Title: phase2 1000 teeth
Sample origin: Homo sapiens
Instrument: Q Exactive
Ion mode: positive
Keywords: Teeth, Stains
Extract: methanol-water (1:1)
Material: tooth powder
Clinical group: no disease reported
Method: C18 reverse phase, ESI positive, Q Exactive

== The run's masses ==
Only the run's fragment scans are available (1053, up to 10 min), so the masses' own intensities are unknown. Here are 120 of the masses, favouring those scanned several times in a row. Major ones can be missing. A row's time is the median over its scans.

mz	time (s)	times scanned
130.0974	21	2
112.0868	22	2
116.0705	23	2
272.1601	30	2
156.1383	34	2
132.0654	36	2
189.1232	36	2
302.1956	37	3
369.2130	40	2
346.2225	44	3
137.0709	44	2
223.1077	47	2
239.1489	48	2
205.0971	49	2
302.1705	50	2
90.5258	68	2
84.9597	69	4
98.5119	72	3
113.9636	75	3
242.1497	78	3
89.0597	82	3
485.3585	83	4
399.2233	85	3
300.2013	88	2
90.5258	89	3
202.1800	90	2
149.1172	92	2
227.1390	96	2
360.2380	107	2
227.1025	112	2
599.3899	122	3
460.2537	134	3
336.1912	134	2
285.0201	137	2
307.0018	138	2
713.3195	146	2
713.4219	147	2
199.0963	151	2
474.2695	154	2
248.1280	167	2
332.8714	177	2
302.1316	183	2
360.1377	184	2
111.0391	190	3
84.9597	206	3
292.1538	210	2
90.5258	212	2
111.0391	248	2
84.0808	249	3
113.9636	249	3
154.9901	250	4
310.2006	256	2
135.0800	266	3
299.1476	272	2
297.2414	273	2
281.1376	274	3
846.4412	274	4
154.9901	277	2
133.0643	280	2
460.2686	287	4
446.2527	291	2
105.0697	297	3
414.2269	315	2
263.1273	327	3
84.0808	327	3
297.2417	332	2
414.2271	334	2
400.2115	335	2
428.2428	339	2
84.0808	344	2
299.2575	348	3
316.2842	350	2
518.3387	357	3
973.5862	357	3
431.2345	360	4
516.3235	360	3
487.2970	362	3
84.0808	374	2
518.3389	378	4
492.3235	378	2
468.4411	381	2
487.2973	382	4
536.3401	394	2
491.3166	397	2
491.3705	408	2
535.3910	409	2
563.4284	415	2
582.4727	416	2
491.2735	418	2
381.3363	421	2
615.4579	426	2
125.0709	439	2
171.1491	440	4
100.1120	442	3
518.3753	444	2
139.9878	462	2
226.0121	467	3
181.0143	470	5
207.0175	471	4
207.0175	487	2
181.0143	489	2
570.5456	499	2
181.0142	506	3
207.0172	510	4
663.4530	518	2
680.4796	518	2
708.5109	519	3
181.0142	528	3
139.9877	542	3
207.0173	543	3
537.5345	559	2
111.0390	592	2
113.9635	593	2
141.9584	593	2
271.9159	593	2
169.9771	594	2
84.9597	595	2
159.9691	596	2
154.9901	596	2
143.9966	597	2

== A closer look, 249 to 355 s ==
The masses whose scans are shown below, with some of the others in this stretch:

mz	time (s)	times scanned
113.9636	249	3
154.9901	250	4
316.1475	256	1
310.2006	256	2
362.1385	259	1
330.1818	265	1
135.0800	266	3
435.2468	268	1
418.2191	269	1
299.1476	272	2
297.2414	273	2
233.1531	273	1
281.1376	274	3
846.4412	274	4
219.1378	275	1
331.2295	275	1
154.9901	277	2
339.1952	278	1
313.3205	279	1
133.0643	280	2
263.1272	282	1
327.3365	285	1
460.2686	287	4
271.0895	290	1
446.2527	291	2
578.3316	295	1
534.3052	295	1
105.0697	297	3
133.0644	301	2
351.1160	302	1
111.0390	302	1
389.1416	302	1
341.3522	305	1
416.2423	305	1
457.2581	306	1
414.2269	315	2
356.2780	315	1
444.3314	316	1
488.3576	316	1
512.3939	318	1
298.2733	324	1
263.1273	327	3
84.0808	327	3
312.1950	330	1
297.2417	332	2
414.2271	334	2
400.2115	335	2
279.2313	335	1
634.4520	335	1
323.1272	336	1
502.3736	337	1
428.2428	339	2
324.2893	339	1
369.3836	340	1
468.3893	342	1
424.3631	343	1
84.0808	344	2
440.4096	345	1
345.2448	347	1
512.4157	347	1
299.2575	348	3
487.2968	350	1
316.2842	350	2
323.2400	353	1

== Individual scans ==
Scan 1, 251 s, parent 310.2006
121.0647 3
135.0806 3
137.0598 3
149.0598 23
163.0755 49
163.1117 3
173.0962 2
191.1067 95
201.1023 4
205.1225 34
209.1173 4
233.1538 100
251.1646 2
Best ion formula, uncertain: C17H28NO4+. Estimated probability 0.65.
Peaks:
m/z 233.1538 C15H21O2+ (C2H7NO2 lost)
m/z 205.1225 C13H17O2+
m/z 191.1067 C12H15O2+
m/z 163.0755 C10H11O2+
m/z 149.0598 C9H9O2+

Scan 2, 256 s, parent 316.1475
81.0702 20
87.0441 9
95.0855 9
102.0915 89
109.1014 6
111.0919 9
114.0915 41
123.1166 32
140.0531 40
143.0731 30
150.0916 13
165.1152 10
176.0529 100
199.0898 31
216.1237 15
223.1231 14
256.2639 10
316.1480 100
Candidate ion formulas, none certain: C17H22N3OS+ 0.71. If right, neutral C17H21N3OS, [M+H]+. Assuming C17H22N3OS+: fragments: 223.1231 C15H15N2+, 199.0898 C9H15N2OS+, 176.0529 C10H10NS+, 150.0916 C9H12NO+, 140.0531 C7H10NS+, 123.1166 C9H15+, 114.0915 C6H12NO+, 111.0919 C6H11N2+, 109.1014 C8H13+, 102.0915 C5H12NO+, 95.0855 C7H11+, 81.0702 C6H9+.

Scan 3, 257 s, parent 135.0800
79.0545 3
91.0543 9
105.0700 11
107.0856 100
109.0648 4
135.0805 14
The ion is C9H11O+. Estimated probability 1.00.
Peaks:
m/z 135.0805 precursor
m/z 109.0648 C7H9O+ (C2H2 lost)
m/z 107.0856 C8H11+ (CO lost)
m/z 105.0700 C8H9+ (CH2O lost)
m/z 91.0543 C7H7+ (C2H4O lost)

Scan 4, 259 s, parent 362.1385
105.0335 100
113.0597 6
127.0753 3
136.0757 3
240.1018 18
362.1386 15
The ion is C22H20NO4+. Estimated probability 0.99.
Peaks:
m/z 362.1386 precursor
m/z 240.1018 C15H14NO2+
m/z 113.0597 C6H9O2+
m/z 105.0335 C7H5O+

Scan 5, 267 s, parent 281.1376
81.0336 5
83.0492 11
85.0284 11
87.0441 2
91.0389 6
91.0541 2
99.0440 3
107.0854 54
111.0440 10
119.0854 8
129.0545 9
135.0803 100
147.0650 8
The ion is C15H21O5+. Estimated probability 0.99.
Possible structures for C15H22O6 [M+H-H2O]+ (probability):
Cc1ccc(C2OC(CO)C(O)C(C(O)CO)O2)cc1C: 0.09
Cc1ccc(C2OCC(O)C(C(O)C(O)CO)O2)c(C)c1: 0.05
other: 0.86
Peaks:
m/z 147.0650 C6H11O4+
m/z 135.0803 C9H11O+
m/z 129.0545 C6H9O3+
m/z 119.0854 C9H11+
m/z 111.0440 C6H7O2+
m/z 107.0854 C8H11+
m/z 91.0389 C3H7O3+
m/z 85.0284 C4H5O2+
m/z 83.0492 C5H7O+
m/z 81.0336 C5H5O+

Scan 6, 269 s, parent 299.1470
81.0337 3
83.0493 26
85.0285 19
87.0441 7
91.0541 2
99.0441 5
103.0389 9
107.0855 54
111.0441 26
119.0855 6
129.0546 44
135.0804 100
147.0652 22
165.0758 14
Ion C15H23O6+, likely [M+H]+ of C15H22O6; structure open. Estimated probability 0.96.
Possible structures for C15H22O6 [M+H]+ (probability):
Cc1ccc(C2OCC(O)C(C(O)C(O)CO)O2)cc1C: 0.14
Cc1ccc(C2OC(CO)C(O)C(C(O)CO)O2)cc1C: 0.11
Cc1ccc(C2OCC(O)C(C(O)C(O)CO)O2)c(C)c1: 0.05
other: 0.70
Peaks:
m/z 165.0758 C6H13O5+
m/z 147.0652 C6H11O4+
m/z 135.0804 C9H11O+
m/z 129.0546 C6H9O3+
m/z 119.0855 C9H11+
m/z 111.0441 C6H7O2+
m/z 107.0855 C8H11+
m/z 103.0389 C4H7O3+
m/z 99.0441 C5H7O2+
m/z 87.0441 C4H7O2+
m/z 85.0285 C4H5O2+
m/z 83.0493 C5H7O+

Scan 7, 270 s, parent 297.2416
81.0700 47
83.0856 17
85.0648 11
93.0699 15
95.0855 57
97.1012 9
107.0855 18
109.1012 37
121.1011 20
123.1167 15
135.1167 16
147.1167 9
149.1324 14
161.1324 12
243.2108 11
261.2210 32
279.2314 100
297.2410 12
The ion is C18H33O3+. Estimated probability 1.00.
Peaks:
m/z 297.2410 precursor
m/z 279.2314 C18H31O2+ (H2O lost)
m/z 261.2210 C18H29O+ (2 H2O lost)
m/z 243.2108 C18H27+ (3 H2O lost)
m/z 161.1324 C12H17+
m/z 149.1324 C11H17+
m/z 147.1167 C11H15+
m/z 135.1167 C10H15+
m/z 123.1167 C9H15+
m/z 121.1011 C9H13+
m/z 109.1012 C8H13+
m/z 107.0855 C8H11+
m/z 97.1012 C7H13+
m/z 95.0855 C7H11+
m/z 93.0699 C7H9+
m/z 85.0648 C5H9O+
m/z 83.0856 C6H11+
m/z 81.0700 C6H9+

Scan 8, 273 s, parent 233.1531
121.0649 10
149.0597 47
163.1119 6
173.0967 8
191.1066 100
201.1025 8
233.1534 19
The ion is C15H21O2+. Estimated probability 1.00.
Peaks:
m/z 233.1534 precursor
m/z 191.1066 C12H15O2+ (C3H6 lost)
m/z 173.0967 C12H13O+ (C3H8O lost)
m/z 163.1119 C11H15O+ (C4H6O lost)
m/z 149.0597 C9H9O2+ (C6H12 lost)
m/z 121.0649 C8H9O+

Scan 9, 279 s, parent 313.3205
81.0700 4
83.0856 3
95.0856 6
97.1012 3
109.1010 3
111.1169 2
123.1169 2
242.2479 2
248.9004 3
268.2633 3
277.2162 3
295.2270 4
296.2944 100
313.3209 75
The ion is C19H41N2O+. Estimated probability 1.00.
Peaks:
m/z 313.3209 precursor
m/z 296.2944 C19H38NO+ (NH3 lost)
m/z 95.0856 C7H11+
m/z 81.0700 C6H9+

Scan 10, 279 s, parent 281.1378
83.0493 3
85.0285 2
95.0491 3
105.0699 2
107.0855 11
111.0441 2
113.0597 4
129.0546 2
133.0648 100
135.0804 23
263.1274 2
The ion is C15H21O5+. Estimated probability 0.99.
Peaks:
m/z 135.0804 C9H11O+
m/z 133.0648 C9H9O+
m/z 113.0597 C6H9O2+
m/z 107.0855 C8H11+

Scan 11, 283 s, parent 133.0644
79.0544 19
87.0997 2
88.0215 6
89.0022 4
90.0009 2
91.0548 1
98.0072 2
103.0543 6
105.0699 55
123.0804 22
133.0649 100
The ion is C9H9O+. Estimated probability 1.00.
Peaks:
m/z 133.0649 precursor
m/z 105.0699 C8H9+ (CO lost)
m/z 103.0543 C8H7+ (CH2O lost)
m/z 79.0544 C6H7+ (C3H2O lost)

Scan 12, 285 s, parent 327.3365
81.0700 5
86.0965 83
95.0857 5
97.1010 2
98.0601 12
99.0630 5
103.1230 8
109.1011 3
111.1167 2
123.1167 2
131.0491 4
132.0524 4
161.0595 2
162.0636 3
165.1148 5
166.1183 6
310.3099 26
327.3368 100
palmitoylputrescine, CCCCCCCCCCCCCCCC(=O)NCCCCN or a close isomer (C20H42N2O, [M+H]+). Estimated probability 0.97.
Peaks:
m/z 327.3368 precursor
m/z 310.3099 C20H40NO+ (NH3 lost)
m/z 103.1230 C5H15N2+
m/z 98.0601 C5H8NO+
m/z 95.0857 C7H11+
m/z 86.0965 C5H12N+
m/z 81.0700 C6H9+

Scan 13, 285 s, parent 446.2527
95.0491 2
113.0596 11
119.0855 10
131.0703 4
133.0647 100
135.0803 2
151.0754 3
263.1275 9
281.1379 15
Ion C25H36NO6+, likely [M+NH4]+ of C25H32O6; structure open. Estimated probability 0.92.
Possible structures for C25H32O6 [M+NH4]+ (probability):
Cc1ccc(C2OC3COC(c4ccc(C(C)C)cc4)OC3C(C(O)CO)O2)cc1C: 0.18
Cc1ccc(C2OCC3OC(c4ccc(C(C)C)cc4)OC(C(O)CO)C3O2)cc1C: 0.10
Cc1ccc(C2OC(C(O)CO)C3OC(c4ccc(C)c(C)c4)OC(C)C3O2)cc1C: 0.05
other: 0.67
Peaks:
m/z 281.1379 C15H21O5+
m/z 263.1275 C15H19O4+
m/z 133.0647 C9H9O+
m/z 119.0855 C9H11+
m/z 113.0596 C6H9O2+

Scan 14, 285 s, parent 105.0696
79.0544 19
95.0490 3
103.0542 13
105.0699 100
The ion is C8H9+. Estimated probability 1.00.
Peaks:
m/z 105.0699 precursor
m/z 79.0544 C6H7+ (C2H2 lost)

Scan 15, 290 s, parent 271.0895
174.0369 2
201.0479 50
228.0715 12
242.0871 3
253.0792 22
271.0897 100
Best ion formula, uncertain: C15H15N2OS+. Estimated probability 0.79.
Possible structures for C15H14N2OS [M+H]+ (probability):
CC(C)C(=O)c1nc(-c2c[nH]c3ccccc23)cs1 (in silico): 0.11
other: 0.89
Peaks:
m/z 271.0897 precursor
m/z 253.0792 C15H13N2S+ (H2O lost)
m/z 228.0715 C13H12N2S+•
m/z 201.0479 C11H9N2S+ (C4H6O lost)

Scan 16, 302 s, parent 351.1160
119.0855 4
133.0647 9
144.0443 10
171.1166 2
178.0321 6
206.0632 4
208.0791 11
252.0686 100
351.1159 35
Best ion formula, uncertain: C20H19N2O2S+. Estimated probability 0.65.
Peaks:
m/z 351.1159 precursor
m/z 208.0791 C11H14NOS+
m/z 178.0321 C9H8NOS+
m/z 144.0443 C9H6NO+
m/z 133.0647 C9H9O+
m/z 119.0855 C9H11+

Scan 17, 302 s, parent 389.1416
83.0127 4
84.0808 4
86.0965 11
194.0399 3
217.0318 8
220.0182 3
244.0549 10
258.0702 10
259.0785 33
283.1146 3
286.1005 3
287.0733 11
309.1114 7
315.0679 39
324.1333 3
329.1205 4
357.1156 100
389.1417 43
Losses from the precursor: CH4O to 357.1156. Low-mass fragments fit 86.0965 C5H12N+.

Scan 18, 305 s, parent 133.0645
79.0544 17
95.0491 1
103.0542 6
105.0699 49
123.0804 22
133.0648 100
The ion is C9H9O+. Estimated probability 1.00.
Peaks:
m/z 133.0648 precursor
m/z 105.0699 C8H9+ (CO lost)
m/z 103.0542 C8H7+ (CH2O lost)
m/z 79.0544 C6H7+ (C3H2O lost)

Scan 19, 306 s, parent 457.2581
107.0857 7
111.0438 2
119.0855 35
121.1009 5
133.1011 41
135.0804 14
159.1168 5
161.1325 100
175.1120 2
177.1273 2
Best ion formula, uncertain: C27H37O6+. Another ion of the same compound would help confirm this. Estimated probability 0.81.
Peaks:
m/z 161.1325 C12H17+
m/z 159.1168 C12H15+
m/z 135.0804 C9H11O+
m/z 133.1011 C10H13+
m/z 121.1009 C9H13+
m/z 119.0855 C9H11+
m/z 107.0857 C8H11+

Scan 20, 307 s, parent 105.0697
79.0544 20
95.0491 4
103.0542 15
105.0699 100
The ion is C8H9+. Estimated probability 1.00.
Peaks:
m/z 105.0699 precursor
m/z 79.0544 C6H7+ (C2H2 lost)

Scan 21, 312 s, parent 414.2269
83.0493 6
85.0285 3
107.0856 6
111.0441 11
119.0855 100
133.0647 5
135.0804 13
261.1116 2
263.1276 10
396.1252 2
Ion C24H32NO5+, likely [M+NH4]+ of C24H28O5; structure open. Estimated probability 0.96.
Peaks:
m/z 263.1276 C15H19O4+
m/z 135.0804 C9H11O+
m/z 133.0647 C9H9O+
m/z 119.0855 C9H11+
m/z 111.0441 C6H7O2+
m/z 107.0856 C8H11+
m/z 83.0493 C5H7O+

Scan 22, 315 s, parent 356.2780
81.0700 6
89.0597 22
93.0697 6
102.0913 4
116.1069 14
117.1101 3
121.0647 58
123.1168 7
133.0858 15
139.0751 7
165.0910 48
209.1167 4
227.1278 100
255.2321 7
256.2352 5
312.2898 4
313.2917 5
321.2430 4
Tentatively CC(C)(C)CC(C)(C)c1ccc(OCCOCCOCCO)cc1 (C20H34O4, [M+NH4]+). Estimated probability 0.61.
Possible structures for C20H34O4 [M+NH4]+ (probability):
CC(C)(C)CC(C)(C)c1ccc(OCCOCCOCCO)cc1: 0.61
CCCCCC(C)(C)c1ccc(OCCOCCOCCO)cc1: 0.06
other: 0.33
Peaks:
m/z 321.2430 C20H33O3+ (H2O + NH3 lost)
m/z 255.2321 C16H31O2+
m/z 227.1278 C12H19O4+
m/z 165.0910 C10H13O2+
m/z 139.0751 C8H11O2+
m/z 123.1168 C9H15+
m/z 121.0647 C8H9O+
m/z 93.0697 C7H9+
m/z 81.0700 C6H9+

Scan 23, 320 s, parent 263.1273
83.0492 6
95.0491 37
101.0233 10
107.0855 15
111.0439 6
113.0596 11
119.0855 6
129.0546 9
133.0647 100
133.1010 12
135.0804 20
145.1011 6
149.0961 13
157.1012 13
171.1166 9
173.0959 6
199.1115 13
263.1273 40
The ion is C15H19O4+. Estimated probability 1.00.
Peaks:
m/z 263.1273 precursor
m/z 199.1115 C14H15O+ (CH2O2 + H2O lost)
m/z 173.0959 C12H13O+ (C3H6O3 lost)
m/z 171.1166 C13H15+ (C2H4O4 lost)
m/z 157.1012 C12H13+
m/z 149.0961 C10H13O+
m/z 145.1011 C11H13+
m/z 135.0804 C9H11O+
m/z 133.1010 C10H13+
m/z 133.0647 C9H9O+
m/z 129.0546 C6H9O3+
m/z 119.0855 C9H11+
m/z 113.0596 C6H9O2+
m/z 111.0439 C6H7O2+
m/z 107.0855 C8H11+
m/z 101.0233 C4H5O3+
m/z 95.0491 C6H7O+
m/z 83.0492 C5H7O+

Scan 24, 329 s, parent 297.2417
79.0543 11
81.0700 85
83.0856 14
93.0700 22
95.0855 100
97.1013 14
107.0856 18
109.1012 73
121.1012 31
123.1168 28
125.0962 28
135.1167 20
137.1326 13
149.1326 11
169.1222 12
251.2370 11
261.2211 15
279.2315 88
The ion is C18H33O3+. Estimated probability 1.00.
Peaks:
m/z 279.2315 C18H31O2+ (H2O lost)
m/z 261.2211 C18H29O+ (2 H2O lost)
m/z 251.2370 C17H31O+ (CH2O2 lost)
m/z 169.1222 C10H17O2+
m/z 149.1326 C11H17+
m/z 137.1326 C10H17+
m/z 135.1167 C10H15+
m/z 125.0962 C8H13O+
m/z 123.1168 C9H15+
m/z 121.1012 C9H13+
m/z 109.1012 C8H13+
m/z 107.0856 C8H11+
m/z 97.1013 C7H13+
m/z 95.0855 C7H11+
m/z 93.0700 C7H9+
m/z 83.0856 C6H11+
m/z 81.0700 C6H9+
m/z 79.0543 C6H7+

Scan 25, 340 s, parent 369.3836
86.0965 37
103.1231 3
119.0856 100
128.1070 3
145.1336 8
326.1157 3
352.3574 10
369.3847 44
Ion C23H49N2O+, likely [M+H]+ of C23H48N2O; structure open. Estimated probability 0.93.
Peaks:
m/z 369.3847 precursor
m/z 352.3574 C23H46NO+ (NH3 lost)
m/z 145.1336 C7H17N2O+
m/z 119.0856 C9H11+
m/z 86.0965 C5H12N+

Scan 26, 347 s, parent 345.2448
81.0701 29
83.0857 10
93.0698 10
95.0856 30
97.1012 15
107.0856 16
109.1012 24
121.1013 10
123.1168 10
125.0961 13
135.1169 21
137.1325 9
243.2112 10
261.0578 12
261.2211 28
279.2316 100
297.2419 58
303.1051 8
Losses from the precursor: CH4S to 297.2419. Low-mass fragments fit 137.1325 C10H17+, 135.1169 C10H15+, 125.0961 C8H13O+, 123.1168 C9H15+, 121.1013 C9H13+, 109.1012 C8H13+, 107.0856 C8H11+, 97.1012 C7H13+, 95.0856 C7H11+, 93.0698 C7H9+, 83.0857 C6H11+, 81.0701 C6H9+. Candidate ion formulas, none certain: C19H37O3S+ 0.42.

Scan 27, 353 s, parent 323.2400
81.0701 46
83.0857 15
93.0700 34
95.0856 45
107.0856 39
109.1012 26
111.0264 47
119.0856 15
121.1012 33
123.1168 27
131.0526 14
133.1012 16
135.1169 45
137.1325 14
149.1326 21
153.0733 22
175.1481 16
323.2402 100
Formula C20H34OS ([M+H]+), rings plus double bonds: 4. No structure assigned.
Peaks:
m/z 323.2402 precursor
m/z 175.1481 C13H19+
m/z 153.0733 C9H13S+
m/z 149.1326 C11H17+
m/z 137.1325 C10H17+
m/z 135.1169 C10H15+
m/z 133.1012 C10H13+
m/z 131.0526 C6H11OS+
m/z 123.1168 C9H15+
m/z 121.1012 C9H13+
m/z 119.0856 C9H11+
m/z 111.0264 C6H7S+
m/z 109.1012 C8H13+
m/z 107.0856 C8H11+
m/z 95.0856 C7H11+
m/z 93.0700 C7H9+
m/z 83.0857 C6H11+
m/z 81.0701 C6H9+

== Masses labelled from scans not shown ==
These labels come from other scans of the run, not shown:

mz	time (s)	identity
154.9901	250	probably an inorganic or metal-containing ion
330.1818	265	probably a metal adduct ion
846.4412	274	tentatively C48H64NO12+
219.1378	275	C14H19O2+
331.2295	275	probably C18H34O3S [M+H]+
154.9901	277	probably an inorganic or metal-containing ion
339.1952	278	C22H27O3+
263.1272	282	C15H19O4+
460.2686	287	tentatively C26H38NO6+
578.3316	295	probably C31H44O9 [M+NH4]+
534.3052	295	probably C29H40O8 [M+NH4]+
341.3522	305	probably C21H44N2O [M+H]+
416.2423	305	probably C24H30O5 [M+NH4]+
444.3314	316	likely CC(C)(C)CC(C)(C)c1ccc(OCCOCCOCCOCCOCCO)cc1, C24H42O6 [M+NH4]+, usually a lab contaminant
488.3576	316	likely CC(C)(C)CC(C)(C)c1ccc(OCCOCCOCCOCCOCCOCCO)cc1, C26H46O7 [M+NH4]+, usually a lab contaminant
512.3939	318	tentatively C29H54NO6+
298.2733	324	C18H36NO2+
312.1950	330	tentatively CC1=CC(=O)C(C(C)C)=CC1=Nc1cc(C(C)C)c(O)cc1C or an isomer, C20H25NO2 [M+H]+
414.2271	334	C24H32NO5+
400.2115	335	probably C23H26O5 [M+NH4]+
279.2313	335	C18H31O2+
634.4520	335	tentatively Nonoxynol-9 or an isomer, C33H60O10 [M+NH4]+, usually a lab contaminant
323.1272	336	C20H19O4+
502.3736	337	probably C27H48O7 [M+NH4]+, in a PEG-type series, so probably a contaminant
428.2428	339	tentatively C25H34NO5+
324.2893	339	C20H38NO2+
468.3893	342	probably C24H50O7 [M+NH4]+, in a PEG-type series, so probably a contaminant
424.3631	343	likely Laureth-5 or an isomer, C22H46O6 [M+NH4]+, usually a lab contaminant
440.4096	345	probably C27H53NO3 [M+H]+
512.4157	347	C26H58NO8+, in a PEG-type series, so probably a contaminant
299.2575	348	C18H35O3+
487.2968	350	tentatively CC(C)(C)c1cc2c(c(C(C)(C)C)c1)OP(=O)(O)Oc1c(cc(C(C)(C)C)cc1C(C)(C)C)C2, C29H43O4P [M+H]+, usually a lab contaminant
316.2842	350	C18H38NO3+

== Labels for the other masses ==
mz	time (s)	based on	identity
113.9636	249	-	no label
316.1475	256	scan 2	no label
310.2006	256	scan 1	tentatively C17H28NO4+
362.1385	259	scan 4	C22H20NO4+
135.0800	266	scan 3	C9H11O+
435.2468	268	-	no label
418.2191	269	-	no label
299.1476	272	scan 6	probably C15H22O6 [M+H]+
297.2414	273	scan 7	C18H33O3+
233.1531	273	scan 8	C15H21O2+
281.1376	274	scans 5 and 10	C15H21O5+
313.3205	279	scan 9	C19H41N2O+
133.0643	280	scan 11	C9H9O+
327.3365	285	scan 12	palmitoylputrescine or an isomer, C20H42N2O [M+H]+
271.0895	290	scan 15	tentatively C15H15N2OS+
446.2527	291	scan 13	probably C25H32O6 [M+NH4]+
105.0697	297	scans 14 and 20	C8H9+
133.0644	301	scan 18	C9H9O+
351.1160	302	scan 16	tentatively C20H19N2O2S+
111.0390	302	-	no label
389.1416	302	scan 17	no label
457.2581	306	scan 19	tentatively C27H37O6+
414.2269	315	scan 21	probably C24H28O5 [M+NH4]+
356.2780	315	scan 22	tentatively CC(C)(C)CC(C)(C)c1ccc(OCCOCCOCCO)cc1, C20H34O4 [M+NH4]+, usually a lab contaminant
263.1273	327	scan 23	C15H19O4+
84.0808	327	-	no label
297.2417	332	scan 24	C18H33O3+
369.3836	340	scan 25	probably C23H48N2O [M+H]+
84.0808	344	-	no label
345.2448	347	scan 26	no label
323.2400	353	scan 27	probably C20H34OS [M+H]+